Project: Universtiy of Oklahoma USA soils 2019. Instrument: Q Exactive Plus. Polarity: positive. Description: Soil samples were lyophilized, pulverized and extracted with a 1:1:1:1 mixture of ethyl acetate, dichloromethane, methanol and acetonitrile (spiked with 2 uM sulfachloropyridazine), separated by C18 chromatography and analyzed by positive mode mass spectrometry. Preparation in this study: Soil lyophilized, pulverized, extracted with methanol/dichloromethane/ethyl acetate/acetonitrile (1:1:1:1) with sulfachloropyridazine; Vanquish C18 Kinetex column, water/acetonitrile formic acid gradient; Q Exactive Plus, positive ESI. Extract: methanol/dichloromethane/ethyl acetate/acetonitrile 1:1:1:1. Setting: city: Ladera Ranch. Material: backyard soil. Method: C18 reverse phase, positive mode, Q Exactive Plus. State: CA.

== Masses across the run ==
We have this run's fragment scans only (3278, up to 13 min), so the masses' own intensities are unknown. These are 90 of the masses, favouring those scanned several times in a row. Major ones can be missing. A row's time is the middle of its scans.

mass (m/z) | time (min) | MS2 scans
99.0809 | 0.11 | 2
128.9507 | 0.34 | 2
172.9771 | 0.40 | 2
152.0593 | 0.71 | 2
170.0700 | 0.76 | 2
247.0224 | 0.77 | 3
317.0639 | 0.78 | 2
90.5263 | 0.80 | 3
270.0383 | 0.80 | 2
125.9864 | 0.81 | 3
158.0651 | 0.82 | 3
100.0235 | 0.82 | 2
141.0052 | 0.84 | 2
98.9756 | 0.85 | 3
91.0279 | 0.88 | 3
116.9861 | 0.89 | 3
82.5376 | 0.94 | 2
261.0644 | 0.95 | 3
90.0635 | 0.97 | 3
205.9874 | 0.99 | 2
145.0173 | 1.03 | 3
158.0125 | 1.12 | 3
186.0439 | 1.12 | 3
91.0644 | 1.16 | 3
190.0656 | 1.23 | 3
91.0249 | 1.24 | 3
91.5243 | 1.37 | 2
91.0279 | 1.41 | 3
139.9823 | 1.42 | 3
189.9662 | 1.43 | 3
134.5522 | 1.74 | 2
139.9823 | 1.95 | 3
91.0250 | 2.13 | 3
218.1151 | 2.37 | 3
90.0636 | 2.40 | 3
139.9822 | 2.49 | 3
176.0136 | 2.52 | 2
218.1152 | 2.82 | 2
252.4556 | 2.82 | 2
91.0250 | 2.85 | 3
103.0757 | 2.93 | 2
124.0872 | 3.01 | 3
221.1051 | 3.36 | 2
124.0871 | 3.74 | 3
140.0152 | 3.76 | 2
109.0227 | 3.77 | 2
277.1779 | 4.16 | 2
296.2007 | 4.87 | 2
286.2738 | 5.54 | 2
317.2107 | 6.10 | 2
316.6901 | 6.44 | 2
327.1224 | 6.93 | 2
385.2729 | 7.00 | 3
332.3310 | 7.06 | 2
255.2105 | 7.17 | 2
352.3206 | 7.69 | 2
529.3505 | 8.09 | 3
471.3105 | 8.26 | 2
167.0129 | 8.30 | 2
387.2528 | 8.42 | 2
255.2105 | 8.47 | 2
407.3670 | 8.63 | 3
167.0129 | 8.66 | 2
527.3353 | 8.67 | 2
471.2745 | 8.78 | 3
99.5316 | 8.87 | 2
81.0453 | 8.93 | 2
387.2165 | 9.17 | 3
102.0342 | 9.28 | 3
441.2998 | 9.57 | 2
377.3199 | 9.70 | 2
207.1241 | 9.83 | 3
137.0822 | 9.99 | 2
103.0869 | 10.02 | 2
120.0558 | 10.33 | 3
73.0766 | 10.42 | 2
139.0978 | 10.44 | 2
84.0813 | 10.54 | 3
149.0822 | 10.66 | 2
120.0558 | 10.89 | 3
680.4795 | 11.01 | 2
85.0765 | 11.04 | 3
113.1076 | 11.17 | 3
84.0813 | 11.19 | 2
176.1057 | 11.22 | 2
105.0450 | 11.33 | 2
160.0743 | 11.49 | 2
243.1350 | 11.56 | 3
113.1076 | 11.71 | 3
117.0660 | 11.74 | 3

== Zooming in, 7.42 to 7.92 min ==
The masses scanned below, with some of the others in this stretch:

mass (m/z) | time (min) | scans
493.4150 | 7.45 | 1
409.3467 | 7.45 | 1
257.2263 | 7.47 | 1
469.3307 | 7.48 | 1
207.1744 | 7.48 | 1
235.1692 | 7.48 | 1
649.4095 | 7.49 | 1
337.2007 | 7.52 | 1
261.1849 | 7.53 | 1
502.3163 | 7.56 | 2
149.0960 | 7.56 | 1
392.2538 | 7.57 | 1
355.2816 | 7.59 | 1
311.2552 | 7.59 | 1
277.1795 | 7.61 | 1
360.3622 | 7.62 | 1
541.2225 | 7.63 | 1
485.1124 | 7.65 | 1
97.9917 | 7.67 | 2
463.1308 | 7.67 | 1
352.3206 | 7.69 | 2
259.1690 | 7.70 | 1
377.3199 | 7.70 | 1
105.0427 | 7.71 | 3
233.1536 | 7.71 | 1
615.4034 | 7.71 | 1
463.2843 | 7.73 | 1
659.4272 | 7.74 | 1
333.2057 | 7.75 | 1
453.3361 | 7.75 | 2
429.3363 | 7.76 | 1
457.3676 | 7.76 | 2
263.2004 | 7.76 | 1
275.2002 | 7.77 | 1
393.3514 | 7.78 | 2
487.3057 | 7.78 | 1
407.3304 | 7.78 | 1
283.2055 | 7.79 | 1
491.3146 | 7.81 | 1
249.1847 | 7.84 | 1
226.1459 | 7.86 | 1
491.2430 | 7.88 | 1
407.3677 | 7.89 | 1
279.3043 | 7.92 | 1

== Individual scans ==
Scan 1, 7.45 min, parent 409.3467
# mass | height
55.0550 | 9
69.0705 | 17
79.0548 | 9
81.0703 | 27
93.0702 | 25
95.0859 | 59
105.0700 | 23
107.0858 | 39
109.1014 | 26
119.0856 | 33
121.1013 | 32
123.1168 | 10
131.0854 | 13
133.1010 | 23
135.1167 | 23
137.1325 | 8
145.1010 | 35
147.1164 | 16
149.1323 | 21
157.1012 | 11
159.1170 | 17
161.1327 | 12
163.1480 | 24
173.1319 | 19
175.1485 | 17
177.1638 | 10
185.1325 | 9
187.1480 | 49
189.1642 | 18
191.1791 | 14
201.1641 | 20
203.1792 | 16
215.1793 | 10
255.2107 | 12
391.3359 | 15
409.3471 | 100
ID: The ion is C29H45O+. Estimated probability 1.00.
Annotated peaks:
- 55.0550 C4H7+
- 69.0705 C5H9+
- 79.0548 C6H7+
- 81.0703 C6H9+
- 93.0702 C7H9+
- 95.0859 C7H11+
- 105.0700 C8H9+
- 107.0858 C8H11+
- 109.1014 C8H13+
- 119.0856 C9H11+
- 121.1013 C9H13+
- 123.1168 C9H15+
- 131.0854 C10H11+
- 133.1010 C10H13+
- 135.1167 C10H15+
- 137.1325 C10H17+
- 145.1010 C11H13+
- 147.1164 C11H15+
- 149.1323 C11H17+
- 157.1012 C12H13+
- 159.1170 C12H15+
- 161.1327 C12H17+
- 163.1480 C12H19+
- 173.1319 C13H17+
- 175.1485 C13H19+
- 177.1638 C13H21+
- 185.1325 C14H17+
- 187.1480 C14H19+
- 189.1642 C14H21+
- 191.1791 C14H23+
- 201.1641 C15H21+
- 203.1792 C15H23+
- 215.1793 C16H23+
- 255.2107 C19H27+
- 391.3359 C29H43+
- 409.3471 C29H45O+ (precursor)

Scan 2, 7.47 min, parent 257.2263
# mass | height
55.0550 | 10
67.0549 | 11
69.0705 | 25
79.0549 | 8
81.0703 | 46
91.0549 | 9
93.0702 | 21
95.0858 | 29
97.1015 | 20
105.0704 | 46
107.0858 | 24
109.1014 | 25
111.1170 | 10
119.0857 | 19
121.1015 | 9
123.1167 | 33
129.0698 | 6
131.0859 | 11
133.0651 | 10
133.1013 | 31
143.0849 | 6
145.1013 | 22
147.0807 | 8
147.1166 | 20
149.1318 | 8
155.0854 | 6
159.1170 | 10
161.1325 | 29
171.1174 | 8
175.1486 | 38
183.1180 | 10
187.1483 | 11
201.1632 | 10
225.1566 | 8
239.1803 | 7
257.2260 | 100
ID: The ion is C19H29+. Estimated probability 1.00.
Annotated peaks:
- 55.0550 C4H7+
- 67.0549 C5H7+
- 69.0705 C5H9+
- 79.0549 C6H7+
- 81.0703 C6H9+
- 91.0549 C7H7+
- 93.0702 C7H9+
- 95.0858 C7H11+
- 97.1015 C7H13+
- 105.0704 C8H9+
- 107.0858 C8H11+
- 109.1014 C8H13+
- 111.1170 C8H15+
- 119.0857 C9H11+
- 121.1015 C9H13+
- 123.1167 C9H15+
- 129.0698 C10H9+
- 131.0859 C10H11+
- 133.1013 C10H13+
- 143.0849 C11H11+
- 145.1013 C11H13+
- 147.1166 C11H15+
- 149.1318 C11H17+
- 159.1170 C12H15+
- 161.1325 C12H17+
- 171.1174 C13H15+
- 175.1486 C13H19+
- 187.1483 C14H19+
- 201.1632 C15H21+
- 257.2260 C19H29+ (precursor)

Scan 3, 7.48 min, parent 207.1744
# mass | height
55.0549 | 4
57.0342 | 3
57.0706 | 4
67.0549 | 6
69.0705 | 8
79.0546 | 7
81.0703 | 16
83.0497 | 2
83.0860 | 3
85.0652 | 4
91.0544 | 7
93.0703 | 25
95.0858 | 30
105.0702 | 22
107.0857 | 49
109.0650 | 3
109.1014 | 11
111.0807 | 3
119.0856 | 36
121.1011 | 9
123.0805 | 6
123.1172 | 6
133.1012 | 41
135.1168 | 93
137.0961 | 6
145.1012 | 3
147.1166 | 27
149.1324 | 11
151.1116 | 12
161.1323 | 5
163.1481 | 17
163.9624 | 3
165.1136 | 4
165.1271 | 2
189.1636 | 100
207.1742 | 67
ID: The ion is C14H23O+. Estimated probability 1.00.
Annotated peaks:
- 55.0549 C4H7+
- 67.0549 C5H7+
- 69.0705 C5H9+
- 79.0546 C6H7+
- 81.0703 C6H9+
- 91.0544 C7H7+
- 93.0703 C7H9+
- 95.0858 C7H11+
- 105.0702 C8H9+
- 107.0857 C8H11+
- 109.1014 C8H13+
- 119.0856 C9H11+
- 121.1011 C9H13+
- 123.0805 C8H11O+
- 123.1172 C9H15+
- 133.1012 C10H13+
- 135.1168 C10H15+
- 137.0961 C9H13O+
- 147.1166 C11H15+
- 149.1324 C11H17+
- 151.1116 C10H15O+
- 161.1323 C12H17+
- 163.1481 C12H19+
- 189.1636 C14H21+
- 207.1742 C14H23O+ (precursor)

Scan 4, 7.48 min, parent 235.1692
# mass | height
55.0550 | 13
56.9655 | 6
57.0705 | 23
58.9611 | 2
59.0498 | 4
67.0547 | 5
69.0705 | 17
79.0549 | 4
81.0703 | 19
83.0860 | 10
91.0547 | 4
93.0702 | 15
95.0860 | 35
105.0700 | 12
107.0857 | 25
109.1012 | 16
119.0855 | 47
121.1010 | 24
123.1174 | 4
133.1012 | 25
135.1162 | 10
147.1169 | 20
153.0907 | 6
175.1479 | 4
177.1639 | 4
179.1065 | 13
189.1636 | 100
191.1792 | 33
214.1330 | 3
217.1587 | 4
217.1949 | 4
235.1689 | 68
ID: Likely formula C15H22O2 ([M+H]+, ion C15H23O2+). Estimated probability 0.82.
Annotated peaks:
- 55.0550 C4H7+
- 57.0705 C4H9+
- 67.0547 C5H7+
- 69.0705 C5H9+
- 81.0703 C6H9+
- 83.0860 C6H11+
- 91.0547 C7H7+
- 93.0702 C7H9+
- 95.0860 C7H11+
- 105.0700 C8H9+
- 107.0857 C8H11+
- 109.1012 C8H13+
- 119.0855 C9H11+
- 121.1010 C9H13+
- 133.1012 C10H13+
- 135.1162 C10H15+
- 147.1169 C11H15+
- 153.0907 C9H13O2+
- 175.1479 C13H19+
- 179.1065 C11H15O2+
- 189.1636 C14H21+
- 191.1792 C14H23+
- 217.1587 C15H21O+
- 235.1689 C15H23O2+ (precursor)

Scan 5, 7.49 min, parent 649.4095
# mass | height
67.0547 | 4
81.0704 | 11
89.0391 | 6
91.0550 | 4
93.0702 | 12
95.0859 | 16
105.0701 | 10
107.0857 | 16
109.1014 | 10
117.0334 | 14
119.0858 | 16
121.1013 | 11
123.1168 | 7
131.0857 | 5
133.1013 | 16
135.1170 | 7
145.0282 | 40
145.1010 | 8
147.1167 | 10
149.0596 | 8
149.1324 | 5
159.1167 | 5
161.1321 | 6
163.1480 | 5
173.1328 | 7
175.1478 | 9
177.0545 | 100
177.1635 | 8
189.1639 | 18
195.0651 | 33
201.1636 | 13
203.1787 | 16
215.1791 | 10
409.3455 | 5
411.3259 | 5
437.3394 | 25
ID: Tentatively Eucalyptolic acid, COc1cc(C=CC(=O)OC2C(O)CC3(C)C(CCC4(C)C3CC=C3C5CC(C)(C)CCC5(C(=O)O)CCC34C)C2(C)C)ccc1O or a related isomer (C40H56O7, [M+H]+). Estimated probability 0.52. Likely class: Prenol lipids.
Annotated peaks:
- 81.0704 C6H9+
- 89.0391 C7H5+
- 93.0702 C7H9+
- 95.0859 C7H11+
- 105.0701 C8H9+
- 107.0857 C8H11+
- 109.1014 C8H13+
- 117.0334 C8H5O+
- 119.0858 C9H11+
- 121.1013 C9H13+
- 123.1168 C9H15+
- 131.0857 C10H11+
- 133.1013 C10H13+
- 135.1170 C10H15+
- 145.0282 C9H5O2+
- 145.1010 C11H13+
- 147.1167 C11H15+
- 149.0596 C9H9O2+
- 149.1324 C11H17+
- 159.1167 C12H15+
- 161.1321 C12H17+
- 163.1480 C12H19+
- 173.1328 C13H17+
- 175.1478 C13H19+
- 177.0545 C10H9O3+
- 177.1635 C13H21+
- 189.1639 C14H21+
- 195.0651 C10H11O4+
- 201.1636 C15H21+
- 203.1787 C15H23+
- 215.1791 C16H23+
- 409.3455 C29H45O+
- 411.3259 C28H43O2+

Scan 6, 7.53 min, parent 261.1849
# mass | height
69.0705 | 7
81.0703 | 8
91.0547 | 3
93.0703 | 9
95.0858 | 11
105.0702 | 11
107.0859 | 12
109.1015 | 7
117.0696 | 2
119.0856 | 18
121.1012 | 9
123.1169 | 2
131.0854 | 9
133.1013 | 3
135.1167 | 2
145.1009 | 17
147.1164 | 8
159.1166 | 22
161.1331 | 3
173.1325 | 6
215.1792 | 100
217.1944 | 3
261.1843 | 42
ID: The ion is C17H25O2+. Estimated probability 1.00.
Annotated peaks:
- 69.0705 C5H9+
- 81.0703 C6H9+
- 93.0703 C7H9+
- 95.0858 C7H11+
- 105.0702 C8H9+
- 107.0859 C8H11+
- 109.1015 C8H13+
- 119.0856 C9H11+
- 121.1012 C9H13+
- 131.0854 C10H11+
- 145.1009 C11H13+
- 147.1164 C11H15+
- 159.1166 C12H15+
- 173.1325 C13H17+
- 215.1792 C16H23+
- 261.1843 C17H25O2+ (precursor)

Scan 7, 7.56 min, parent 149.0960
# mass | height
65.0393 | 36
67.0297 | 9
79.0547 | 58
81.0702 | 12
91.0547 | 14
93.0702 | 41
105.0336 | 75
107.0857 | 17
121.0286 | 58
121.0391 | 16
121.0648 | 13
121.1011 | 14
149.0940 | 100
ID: The ion is C10H13O+. Estimated probability 1.00.
Annotated peaks:
- 65.0393 C5H5+
- 79.0547 C6H7+
- 81.0702 C6H9+
- 91.0547 C7H7+
- 93.0702 C7H9+
- 105.0336 C7H5O+
- 107.0857 C8H11+
- 121.0648 C8H9O+
- 121.1011 C9H13+

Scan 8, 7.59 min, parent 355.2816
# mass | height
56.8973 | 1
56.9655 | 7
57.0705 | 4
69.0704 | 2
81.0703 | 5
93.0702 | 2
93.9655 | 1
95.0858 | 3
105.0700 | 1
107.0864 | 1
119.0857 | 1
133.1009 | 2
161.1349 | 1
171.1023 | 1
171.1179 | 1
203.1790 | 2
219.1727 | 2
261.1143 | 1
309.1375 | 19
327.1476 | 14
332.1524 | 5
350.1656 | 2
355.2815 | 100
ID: Tentative composition C19H40NaO4+. This ion alone may not settle the call.

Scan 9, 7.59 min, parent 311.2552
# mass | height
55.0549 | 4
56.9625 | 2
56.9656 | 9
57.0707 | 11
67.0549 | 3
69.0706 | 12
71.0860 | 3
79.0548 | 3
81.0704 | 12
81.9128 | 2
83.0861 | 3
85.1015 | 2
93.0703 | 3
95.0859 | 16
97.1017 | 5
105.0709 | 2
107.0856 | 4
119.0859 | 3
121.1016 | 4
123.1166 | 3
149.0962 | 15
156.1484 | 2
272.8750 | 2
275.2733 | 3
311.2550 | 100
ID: Low-mass fragments fit 107.0856 C8H11+, 97.1017 C7H13+, 95.0859 C7H11+, 93.0703 C7H9+, 85.1015 C6H13+, 83.0861 C6H11+, 81.0704 C6H9+, 79.0548 C6H7+, 71.0860 C5H11+, 69.0706 C5H9+, 67.0549 C5H7+, 55.0549 C4H7+. No formula scored well. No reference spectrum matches.

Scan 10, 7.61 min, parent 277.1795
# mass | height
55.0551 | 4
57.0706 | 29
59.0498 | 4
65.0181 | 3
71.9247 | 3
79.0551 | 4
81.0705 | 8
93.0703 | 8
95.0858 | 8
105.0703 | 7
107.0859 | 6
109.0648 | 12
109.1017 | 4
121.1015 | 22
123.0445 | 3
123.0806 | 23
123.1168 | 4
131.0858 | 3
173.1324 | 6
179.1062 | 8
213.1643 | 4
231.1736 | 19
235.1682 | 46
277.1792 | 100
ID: The ion is C17H25O3+. Estimated probability 0.97.
Chance of each structure for C17H24O3 [M+H]+:
- 0.07 13-Keto-8(14)-Podocarpen-18-oic acid, CC1(C(=O)O)CCCC2(C)C3CCC(=O)C=C3CCC12
- 0.06 CC(=O)OC1CC2C(C)(C)CCCC2(C)c2occc21
- 0.87 other
Annotated peaks:
- 55.0551 C4H7+
- 57.0706 C4H9+
- 59.0498 C3H7O+
- 79.0551 C6H7+
- 81.0705 C6H9+
- 93.0703 C7H9+
- 95.0858 C7H11+
- 105.0703 C8H9+
- 107.0859 C8H11+
- 109.0648 C7H9O+
- 109.1017 C8H13+
- 121.1015 C9H13+
- 123.0445 C7H7O2+
- 123.0806 C8H11O+
- 123.1168 C9H15+
- 131.0858 C10H11+
- 173.1324 C13H17+
- 179.1062 C11H15O2+
- 213.1643 C16H21+
- 277.1792 C17H25O3+ (precursor)

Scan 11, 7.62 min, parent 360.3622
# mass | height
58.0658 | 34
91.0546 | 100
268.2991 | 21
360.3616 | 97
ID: [M]+ of C25H46N: Cetalkonium, CCCCCCCCCCCCCCCC[N+](C)(C)Cc1ccccc1, or an isomer much like it. Estimated probability 0.97. Likely class: Benzene and substituted derivatives.
Annotated peaks:
- 58.0658 C3H8N+
- 91.0546 C7H7+
- 360.3616 C25H46N+ (precursor)

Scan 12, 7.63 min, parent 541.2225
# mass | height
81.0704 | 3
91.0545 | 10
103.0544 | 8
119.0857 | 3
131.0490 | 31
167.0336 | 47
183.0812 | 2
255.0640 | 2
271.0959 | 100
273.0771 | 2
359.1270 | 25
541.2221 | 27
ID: Formula candidates: C33H33O7+, score 0.72. The first would be C33H32O7 as [M+H]+. If C33H33O7+: peaks explained: 359.1270 C23H19O4+, 271.0959 C16H15O4+, 167.0336 C8H7O4+, 131.0490 C9H7O+, 103.0544 C8H7+, 91.0545 C7H7+. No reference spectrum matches.

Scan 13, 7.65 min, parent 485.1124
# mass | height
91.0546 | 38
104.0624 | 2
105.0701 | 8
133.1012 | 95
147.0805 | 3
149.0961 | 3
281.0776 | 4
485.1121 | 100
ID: The ion is C23H21F3N2NaO3S+. This ion alone may not settle the call. Estimated probability 0.90.
Annotated peaks:
- 105.0701 C8H9+
- 133.1012 C10H13+
- 485.1121 C23H21F3N2NaO3S+ (precursor)

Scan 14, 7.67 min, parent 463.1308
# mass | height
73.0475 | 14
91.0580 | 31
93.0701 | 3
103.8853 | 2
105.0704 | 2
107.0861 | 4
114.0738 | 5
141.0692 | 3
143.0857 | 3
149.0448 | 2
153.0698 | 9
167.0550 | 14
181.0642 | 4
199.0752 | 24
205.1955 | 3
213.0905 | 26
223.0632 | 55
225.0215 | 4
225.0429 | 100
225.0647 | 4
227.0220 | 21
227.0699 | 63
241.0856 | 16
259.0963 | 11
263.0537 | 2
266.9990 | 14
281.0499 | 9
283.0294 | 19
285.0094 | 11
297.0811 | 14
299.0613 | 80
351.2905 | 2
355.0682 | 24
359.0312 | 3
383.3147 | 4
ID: Likely siloxane background ion. Estimated probability 0.92.

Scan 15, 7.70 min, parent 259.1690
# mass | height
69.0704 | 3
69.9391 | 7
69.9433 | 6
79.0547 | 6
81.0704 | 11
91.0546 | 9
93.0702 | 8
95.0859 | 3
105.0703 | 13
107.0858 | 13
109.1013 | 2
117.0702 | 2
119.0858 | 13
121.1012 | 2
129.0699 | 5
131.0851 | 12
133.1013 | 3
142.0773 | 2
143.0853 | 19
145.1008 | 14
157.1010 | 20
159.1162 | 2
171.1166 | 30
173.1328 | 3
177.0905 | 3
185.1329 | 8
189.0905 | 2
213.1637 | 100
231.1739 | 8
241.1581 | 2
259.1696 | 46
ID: The ion is C17H23O2+. Estimated probability 1.00.
Annotated peaks:
- 79.0547 C6H7+
- 81.0704 C6H9+
- 91.0546 C7H7+
- 93.0702 C7H9+
- 105.0703 C8H9+
- 107.0858 C8H11+
- 119.0858 C9H11+
- 129.0699 C10H9+
- 131.0851 C10H11+
- 143.0853 C11H11+
- 145.1008 C11H13+
- 157.1010 C12H13+
- 171.1166 C13H15+
- 185.1329 C14H17+
- 213.1637 C16H21+
- 231.1739 C16H23O+
- 259.1696 C17H23O2+ (precursor)

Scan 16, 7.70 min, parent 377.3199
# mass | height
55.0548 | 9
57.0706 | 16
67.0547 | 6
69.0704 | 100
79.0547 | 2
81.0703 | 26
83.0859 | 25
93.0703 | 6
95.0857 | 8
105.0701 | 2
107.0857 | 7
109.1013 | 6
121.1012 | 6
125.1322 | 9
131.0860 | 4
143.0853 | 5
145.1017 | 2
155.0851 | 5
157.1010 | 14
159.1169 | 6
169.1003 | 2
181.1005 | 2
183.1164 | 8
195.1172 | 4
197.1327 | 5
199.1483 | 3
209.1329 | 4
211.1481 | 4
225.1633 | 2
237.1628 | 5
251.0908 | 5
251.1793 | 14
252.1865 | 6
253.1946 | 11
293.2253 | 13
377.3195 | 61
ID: The ion is C28H41+. Estimated probability 1.00. Likely class: Steroids and steroid derivatives.
Annotated peaks:
- 55.0548 C4H7+
- 57.0706 C4H9+
- 67.0547 C5H7+
- 69.0704 C5H9+
- 81.0703 C6H9+
- 83.0859 C6H11+
- 93.0703 C7H9+
- 95.0857 C7H11+
- 107.0857 C8H11+
- 109.1013 C8H13+
- 121.1012 C9H13+
- 125.1322 C9H17+
- 131.0860 C10H11+
- 143.0853 C11H11+
- 155.0851 C12H11+
- 157.1010 C12H13+
- 159.1169 C12H15+
- 183.1164 C14H15+
- 195.1172 C15H15+
- 197.1327 C15H17+
- 209.1329 C16H17+
- 211.1481 C16H19+
- 251.1793 C19H23+
- 253.1946 C19H25+
- 377.3195 C28H41+ (precursor)

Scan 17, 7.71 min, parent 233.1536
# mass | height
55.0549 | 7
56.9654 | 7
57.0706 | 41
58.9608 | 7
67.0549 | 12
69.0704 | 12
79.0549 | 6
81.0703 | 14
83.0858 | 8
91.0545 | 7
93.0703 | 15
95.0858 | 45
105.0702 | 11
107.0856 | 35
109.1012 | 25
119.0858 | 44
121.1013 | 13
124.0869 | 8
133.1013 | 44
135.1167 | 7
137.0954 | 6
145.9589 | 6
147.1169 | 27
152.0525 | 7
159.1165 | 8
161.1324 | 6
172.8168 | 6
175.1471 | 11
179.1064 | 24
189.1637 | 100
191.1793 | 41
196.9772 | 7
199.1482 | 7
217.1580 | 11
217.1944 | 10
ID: The ion is C15H21O2+. Estimated probability 1.00.
Annotated peaks:
- 55.0549 C4H7+
- 57.0706 C4H9+
- 67.0549 C5H7+
- 69.0704 C5H9+
- 79.0549 C6H7+
- 81.0703 C6H9+
- 83.0858 C6H11+
- 91.0545 C7H7+
- 93.0703 C7H9+
- 95.0858 C7H11+
- 105.0702 C8H9+
- 107.0856 C8H11+
- 109.1012 C8H13+
- 119.0858 C9H11+
- 121.1013 C9H13+
- 133.1013 C10H13+
- 135.1167 C10H15+
- 137.0954 C9H13O+
- 147.1169 C11H15+
- 159.1165 C12H15+
- 161.1324 C12H17+
- 179.1064 C11H15O2+
- 189.1637 C14H21+

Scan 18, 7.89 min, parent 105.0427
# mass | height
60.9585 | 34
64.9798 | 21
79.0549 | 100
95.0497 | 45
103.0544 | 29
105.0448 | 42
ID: No formula scored well. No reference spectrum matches.

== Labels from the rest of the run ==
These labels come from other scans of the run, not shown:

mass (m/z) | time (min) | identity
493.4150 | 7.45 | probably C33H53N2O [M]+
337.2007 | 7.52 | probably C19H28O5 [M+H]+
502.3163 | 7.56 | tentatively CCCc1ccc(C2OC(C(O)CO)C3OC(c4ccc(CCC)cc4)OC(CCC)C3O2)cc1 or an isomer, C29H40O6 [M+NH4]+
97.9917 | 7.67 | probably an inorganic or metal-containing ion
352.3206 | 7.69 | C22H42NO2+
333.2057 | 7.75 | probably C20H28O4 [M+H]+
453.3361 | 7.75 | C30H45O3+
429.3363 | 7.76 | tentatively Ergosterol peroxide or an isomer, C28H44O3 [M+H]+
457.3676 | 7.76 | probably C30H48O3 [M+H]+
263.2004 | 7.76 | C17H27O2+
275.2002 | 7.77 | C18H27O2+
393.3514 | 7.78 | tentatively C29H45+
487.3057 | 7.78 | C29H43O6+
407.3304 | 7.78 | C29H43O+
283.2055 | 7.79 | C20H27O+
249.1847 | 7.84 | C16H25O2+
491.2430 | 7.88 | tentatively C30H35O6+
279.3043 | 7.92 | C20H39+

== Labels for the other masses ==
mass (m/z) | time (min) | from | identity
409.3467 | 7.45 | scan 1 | C29H45O+
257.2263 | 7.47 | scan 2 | C19H29+
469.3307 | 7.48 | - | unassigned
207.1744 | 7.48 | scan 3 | C14H23O+
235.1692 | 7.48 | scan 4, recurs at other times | probably C15H22O2 [M+H]+ (perhaps background, or a peak's tail)
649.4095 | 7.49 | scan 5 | tentatively Eucalyptolic acid or an isomer, C40H56O7 [M+H]+
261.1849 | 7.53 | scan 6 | C17H25O2+
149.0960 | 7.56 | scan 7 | C10H13O+
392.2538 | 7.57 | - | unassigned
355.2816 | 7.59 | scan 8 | tentatively C19H40NaO4+
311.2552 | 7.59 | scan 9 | unassigned
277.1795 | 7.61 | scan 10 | C17H25O3+
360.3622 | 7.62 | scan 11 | Cetalkonium or an isomer, C25H46N [M]+, usually a lab contaminant
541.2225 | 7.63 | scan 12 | unassigned
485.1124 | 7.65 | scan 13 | probably C23H21F3N2NaO3S+
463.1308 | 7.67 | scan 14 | probably a siloxane background ion
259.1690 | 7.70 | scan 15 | C17H23O2+
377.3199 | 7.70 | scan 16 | C28H41+
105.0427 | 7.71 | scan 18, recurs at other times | unassigned (perhaps background, or a peak's tail)
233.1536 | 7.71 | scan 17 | C15H21O2+
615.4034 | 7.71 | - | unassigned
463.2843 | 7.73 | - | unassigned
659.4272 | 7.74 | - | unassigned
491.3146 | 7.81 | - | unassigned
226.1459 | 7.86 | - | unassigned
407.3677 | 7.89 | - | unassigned